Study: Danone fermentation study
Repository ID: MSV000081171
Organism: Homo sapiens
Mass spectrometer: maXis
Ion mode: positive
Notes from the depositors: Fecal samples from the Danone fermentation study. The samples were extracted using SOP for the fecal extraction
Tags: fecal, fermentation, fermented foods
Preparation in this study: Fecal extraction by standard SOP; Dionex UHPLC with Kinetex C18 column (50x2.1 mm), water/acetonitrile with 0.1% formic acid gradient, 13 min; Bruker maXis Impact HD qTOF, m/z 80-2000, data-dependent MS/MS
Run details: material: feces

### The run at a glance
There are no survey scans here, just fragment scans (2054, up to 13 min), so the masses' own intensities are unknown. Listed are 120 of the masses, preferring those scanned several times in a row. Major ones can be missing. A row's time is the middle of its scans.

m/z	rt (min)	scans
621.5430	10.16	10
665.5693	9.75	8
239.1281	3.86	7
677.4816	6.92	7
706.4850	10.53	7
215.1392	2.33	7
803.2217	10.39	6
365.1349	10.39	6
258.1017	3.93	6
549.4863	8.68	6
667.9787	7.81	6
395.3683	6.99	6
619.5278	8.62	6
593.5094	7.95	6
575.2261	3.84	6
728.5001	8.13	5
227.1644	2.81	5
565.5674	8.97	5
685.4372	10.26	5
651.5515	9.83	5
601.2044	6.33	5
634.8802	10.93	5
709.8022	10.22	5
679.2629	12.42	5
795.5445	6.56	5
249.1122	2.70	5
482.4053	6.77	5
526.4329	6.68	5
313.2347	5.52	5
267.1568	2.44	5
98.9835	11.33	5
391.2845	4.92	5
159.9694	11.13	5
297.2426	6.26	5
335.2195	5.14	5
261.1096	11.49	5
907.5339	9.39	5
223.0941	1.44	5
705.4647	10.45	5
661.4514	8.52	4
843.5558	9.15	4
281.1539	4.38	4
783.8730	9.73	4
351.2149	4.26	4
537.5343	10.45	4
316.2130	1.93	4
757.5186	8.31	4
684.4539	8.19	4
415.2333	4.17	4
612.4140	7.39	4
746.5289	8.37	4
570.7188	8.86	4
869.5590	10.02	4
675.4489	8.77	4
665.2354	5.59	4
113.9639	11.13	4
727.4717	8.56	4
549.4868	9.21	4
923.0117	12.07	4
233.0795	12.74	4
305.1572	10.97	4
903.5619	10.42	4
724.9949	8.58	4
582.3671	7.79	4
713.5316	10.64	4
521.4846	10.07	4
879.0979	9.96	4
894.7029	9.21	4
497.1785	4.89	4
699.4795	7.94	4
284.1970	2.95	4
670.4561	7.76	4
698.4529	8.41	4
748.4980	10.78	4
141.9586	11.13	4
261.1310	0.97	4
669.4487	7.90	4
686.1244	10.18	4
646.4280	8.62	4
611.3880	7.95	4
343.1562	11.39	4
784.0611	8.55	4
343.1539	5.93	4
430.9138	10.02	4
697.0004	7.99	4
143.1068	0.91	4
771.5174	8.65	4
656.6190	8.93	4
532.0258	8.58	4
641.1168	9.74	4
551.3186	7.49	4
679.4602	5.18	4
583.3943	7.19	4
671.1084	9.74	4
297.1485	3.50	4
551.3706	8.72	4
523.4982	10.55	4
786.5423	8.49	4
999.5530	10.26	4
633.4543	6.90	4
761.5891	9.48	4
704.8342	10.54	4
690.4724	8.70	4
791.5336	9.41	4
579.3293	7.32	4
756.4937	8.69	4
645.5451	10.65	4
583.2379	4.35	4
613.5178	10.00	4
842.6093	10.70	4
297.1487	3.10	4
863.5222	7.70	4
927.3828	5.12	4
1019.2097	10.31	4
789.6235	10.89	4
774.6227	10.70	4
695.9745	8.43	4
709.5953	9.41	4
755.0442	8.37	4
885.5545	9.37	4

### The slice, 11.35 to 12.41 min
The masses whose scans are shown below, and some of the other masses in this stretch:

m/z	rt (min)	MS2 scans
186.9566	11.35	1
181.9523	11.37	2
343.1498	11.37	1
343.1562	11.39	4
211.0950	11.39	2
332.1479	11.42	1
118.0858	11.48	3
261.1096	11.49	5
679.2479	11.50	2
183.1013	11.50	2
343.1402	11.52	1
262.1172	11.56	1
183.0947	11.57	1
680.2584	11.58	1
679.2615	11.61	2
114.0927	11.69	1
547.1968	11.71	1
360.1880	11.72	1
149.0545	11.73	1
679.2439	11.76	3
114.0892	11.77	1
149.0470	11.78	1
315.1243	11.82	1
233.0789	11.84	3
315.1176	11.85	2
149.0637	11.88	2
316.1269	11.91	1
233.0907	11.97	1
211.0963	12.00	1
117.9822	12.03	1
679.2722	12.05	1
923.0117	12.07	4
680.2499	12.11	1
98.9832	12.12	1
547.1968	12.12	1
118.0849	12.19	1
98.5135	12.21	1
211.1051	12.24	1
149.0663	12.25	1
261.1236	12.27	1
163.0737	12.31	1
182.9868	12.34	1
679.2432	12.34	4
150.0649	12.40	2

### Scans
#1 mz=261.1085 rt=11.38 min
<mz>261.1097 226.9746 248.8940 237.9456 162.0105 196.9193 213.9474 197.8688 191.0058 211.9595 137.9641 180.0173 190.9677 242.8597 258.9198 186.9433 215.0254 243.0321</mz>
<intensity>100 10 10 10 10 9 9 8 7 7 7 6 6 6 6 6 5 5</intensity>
Ion formula probably C13H18NaO4+. This ion alone may not settle the call.

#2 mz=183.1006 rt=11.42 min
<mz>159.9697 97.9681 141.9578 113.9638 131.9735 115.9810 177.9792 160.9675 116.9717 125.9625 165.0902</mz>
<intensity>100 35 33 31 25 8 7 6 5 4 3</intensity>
Reads as inorganic or metal-containing ion.

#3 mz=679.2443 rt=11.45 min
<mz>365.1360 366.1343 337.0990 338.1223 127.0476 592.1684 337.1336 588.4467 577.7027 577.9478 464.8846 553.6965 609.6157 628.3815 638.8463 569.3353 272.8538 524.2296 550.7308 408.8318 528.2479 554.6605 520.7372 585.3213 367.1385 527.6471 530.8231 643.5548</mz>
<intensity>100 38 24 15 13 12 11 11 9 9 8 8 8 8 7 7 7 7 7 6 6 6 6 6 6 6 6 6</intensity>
Ion C35H35N8O5S+, likely [M+H]+ of C35H34N8O5S; structure open.
Chance of each structure for C35H34N8O5S [M+H]+: [C-]#[N+]C(=Cc1cc2c(s1)-c1ccc(N(C)CCOC(=O)NCc3ccc(COc4nc(N)nc5nc[nH]c45)cc3)cc1C2(C)C)C(=O)OC 20%; COC(=O)C(C#N)=Cc1cc2c(s1)-c1ccc(N(C)CCOC(=O)NCc3ccc(COc4nc(N)nc5nc[nH]c45)cc3)cc1C2(C)C 7%; not listed 73%
Peak assignments: 524.2296 C30H30N5O4+ (C5H5N3OS lost); 592.1684 C35H24N6O2S+•

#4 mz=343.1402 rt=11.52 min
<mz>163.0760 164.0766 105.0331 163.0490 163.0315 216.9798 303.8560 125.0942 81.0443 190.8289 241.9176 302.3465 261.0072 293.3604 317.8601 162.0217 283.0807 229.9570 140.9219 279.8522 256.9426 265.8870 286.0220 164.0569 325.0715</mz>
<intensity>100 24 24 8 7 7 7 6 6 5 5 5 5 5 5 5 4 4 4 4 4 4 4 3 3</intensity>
Mass differences fit C6H12O6 to 163.0760. Small ions: 81.0443 C4H5N2+. Tentative formulas, best first: C17H19N4O4+ 0.10. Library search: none.

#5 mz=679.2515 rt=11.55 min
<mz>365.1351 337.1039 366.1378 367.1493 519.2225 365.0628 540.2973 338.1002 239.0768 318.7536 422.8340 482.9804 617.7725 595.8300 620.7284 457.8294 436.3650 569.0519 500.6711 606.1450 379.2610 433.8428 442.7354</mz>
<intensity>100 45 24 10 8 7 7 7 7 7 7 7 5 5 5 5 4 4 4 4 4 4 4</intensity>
Tentative formulas, best first: C38H40NaO10+ 0.13. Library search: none.

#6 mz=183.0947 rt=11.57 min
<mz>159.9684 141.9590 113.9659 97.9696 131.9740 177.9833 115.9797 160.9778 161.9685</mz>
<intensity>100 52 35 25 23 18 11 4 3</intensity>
Reads as inorganic or metal-containing ion.

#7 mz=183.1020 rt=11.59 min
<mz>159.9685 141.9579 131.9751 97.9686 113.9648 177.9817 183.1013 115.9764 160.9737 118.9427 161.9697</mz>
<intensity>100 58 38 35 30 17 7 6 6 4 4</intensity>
Reads as inorganic or metal-containing ion.

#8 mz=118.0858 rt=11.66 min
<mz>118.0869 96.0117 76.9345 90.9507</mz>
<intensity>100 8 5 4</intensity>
Ion formula probably C5H12NO2+.

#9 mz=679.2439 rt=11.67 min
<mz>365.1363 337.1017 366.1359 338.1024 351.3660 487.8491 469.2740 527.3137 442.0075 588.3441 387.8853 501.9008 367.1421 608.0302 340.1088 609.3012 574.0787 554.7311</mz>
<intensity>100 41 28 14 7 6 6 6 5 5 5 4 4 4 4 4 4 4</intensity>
Ion formula probably C35H35N8O5S+. A better scan would help confirm this.
Chance of each structure for C35H34N8O5S [M+H]+: [C-]#[N+]C(=Cc1cc2c(s1)-c1ccc(N(C)CCOC(=O)NCc3ccc(COc4nc(N)nc5nc[nH]c45)cc3)cc1C2(C)C)C(=O)OC 20%; COC(=O)C(C#N)=Cc1cc2c(s1)-c1ccc(N(C)CCOC(=O)NCc3ccc(COc4nc(N)nc5nc[nH]c45)cc3)cc1C2(C)C 6%; not listed 74%

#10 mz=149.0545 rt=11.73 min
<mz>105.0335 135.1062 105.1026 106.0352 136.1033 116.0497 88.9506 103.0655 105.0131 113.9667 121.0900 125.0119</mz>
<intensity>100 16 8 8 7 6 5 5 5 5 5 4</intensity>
No formula scored well. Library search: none.

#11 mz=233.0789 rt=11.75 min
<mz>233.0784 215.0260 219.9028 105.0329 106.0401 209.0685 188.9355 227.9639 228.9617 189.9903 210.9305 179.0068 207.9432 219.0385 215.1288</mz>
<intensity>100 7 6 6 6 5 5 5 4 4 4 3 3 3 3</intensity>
Ion formula C11H14NaO4+; adduct and structure open. This ion alone may not settle the call.

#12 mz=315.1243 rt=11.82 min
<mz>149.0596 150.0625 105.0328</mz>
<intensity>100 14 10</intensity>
[M+H]+ of C18H18O5, probably Diethylene glycol dibenzoate, O=C(OCCOCCOC(=O)c1ccccc1)c1ccccc1. A better scan would help confirm this.
Chance of each structure for C18H18O5 [M+H]+: Diethylene glycol dibenzoate, O=C(OCCOCCOC(=O)c1ccccc1)c1ccccc1 80%; not listed 20%
Peak assignments: 105.0328 C7H5O+ benzoyl; 149.0596 C9H9O2+ (C9H10O3 lost)

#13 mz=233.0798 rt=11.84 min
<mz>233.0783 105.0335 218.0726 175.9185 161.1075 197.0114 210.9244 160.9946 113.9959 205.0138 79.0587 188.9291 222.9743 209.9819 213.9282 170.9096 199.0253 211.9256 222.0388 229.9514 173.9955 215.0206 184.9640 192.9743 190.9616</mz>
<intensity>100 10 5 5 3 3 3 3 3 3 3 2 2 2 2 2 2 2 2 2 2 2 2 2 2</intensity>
Ion formula probably C11H14NaO4+. This ion alone may not settle the call.

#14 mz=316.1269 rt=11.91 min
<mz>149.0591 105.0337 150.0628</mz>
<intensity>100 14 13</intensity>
[M+H]+ of C18H18O5; best candidate, uncertain: Diethylene glycol dibenzoate, O=C(OCCOCCOC(=O)c1ccccc1)c1ccccc1. What was isolated is the M+1 isotope of that ion.

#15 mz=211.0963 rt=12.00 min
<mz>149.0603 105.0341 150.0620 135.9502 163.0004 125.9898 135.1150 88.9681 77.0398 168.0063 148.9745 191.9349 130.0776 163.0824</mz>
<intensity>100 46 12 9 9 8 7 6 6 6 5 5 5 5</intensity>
[M+H]+ of C11H14O4, probably 2-(2-Hydroxyethoxy)ethyl benzoate, O=C(OCCOCCO)c1ccccc1. A better scan would help confirm this.
Chance of each structure for C11H14O4 [M+H]+: 2-(2-Hydroxyethoxy)ethyl benzoate, O=C(OCCOCCO)c1ccccc1 77%; not listed 23%
Peak assignments: 105.0341 C7H5O+ benzoyl; 149.0603 C9H9O2+ (C2H6O2 lost)

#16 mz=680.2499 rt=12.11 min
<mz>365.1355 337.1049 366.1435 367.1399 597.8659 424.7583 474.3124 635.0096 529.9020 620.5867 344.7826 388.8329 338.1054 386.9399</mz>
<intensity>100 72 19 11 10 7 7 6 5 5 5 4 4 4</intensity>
Ion formula probably C35H35N8O5S+. What was isolated is the M+1 isotope of that ion.

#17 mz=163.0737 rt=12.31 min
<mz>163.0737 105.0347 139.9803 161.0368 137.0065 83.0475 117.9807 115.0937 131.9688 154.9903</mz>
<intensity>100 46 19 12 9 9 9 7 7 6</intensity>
Ion formula probably C8H12NaO2+. A better scan would help confirm this.

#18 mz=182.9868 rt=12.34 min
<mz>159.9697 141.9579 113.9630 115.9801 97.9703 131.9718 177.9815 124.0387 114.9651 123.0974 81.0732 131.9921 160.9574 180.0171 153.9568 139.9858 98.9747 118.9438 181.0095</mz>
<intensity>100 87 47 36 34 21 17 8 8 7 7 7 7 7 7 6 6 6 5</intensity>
Reads as inorganic or metal-containing ion.

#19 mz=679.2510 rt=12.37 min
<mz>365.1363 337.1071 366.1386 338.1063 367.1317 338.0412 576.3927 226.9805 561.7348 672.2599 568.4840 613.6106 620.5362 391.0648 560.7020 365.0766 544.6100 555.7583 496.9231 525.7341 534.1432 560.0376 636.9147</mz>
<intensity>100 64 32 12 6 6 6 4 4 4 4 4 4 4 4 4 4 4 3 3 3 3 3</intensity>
Tentative formulas, best first: C38H40NaO10+ 0.19. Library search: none.

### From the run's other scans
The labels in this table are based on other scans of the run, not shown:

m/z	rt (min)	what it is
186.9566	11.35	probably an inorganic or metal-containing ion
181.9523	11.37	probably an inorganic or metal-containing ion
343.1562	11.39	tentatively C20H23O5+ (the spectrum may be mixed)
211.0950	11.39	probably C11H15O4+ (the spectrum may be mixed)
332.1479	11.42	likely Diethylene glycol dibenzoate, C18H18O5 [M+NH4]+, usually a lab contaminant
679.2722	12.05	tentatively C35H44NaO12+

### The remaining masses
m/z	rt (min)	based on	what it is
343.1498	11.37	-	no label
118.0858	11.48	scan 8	tentatively C5H12NO2+
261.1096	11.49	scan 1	tentatively C13H18NaO4+
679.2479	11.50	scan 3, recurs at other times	probably C35H34N8O5S [M+H]+ (perhaps background, or a peak's tail)
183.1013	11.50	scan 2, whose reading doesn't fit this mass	no label
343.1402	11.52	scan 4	no label
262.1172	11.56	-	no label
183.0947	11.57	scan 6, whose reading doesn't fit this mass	no label
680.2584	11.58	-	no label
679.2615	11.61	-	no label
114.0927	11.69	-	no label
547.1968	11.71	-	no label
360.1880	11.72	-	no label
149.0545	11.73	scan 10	no label
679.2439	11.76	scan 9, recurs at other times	tentatively C35H35N8O5S+ (perhaps background, or a peak's tail)
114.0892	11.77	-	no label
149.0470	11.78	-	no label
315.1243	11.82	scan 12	likely Diethylene glycol dibenzoate, C18H18O5 [M+H]+, usually a lab contaminant
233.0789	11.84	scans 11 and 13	probably C11H14NaO4+
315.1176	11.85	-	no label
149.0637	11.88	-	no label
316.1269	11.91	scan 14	perhaps an isotope peak of C18H19O5+
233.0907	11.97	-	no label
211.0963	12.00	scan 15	likely 2-(2-Hydroxyethoxy)ethyl benzoate, C11H14O4 [M+H]+, usually a lab contaminant
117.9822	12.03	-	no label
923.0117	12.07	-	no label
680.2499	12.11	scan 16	perhaps an isotope peak of C35H35N8O5S+
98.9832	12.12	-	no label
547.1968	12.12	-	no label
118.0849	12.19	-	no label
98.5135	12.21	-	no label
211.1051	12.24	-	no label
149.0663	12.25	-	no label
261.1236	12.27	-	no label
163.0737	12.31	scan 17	tentatively C8H12NaO2+
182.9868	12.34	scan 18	probably an inorganic or metal-containing ion
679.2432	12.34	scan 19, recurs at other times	no label (perhaps background, or a peak's tail)
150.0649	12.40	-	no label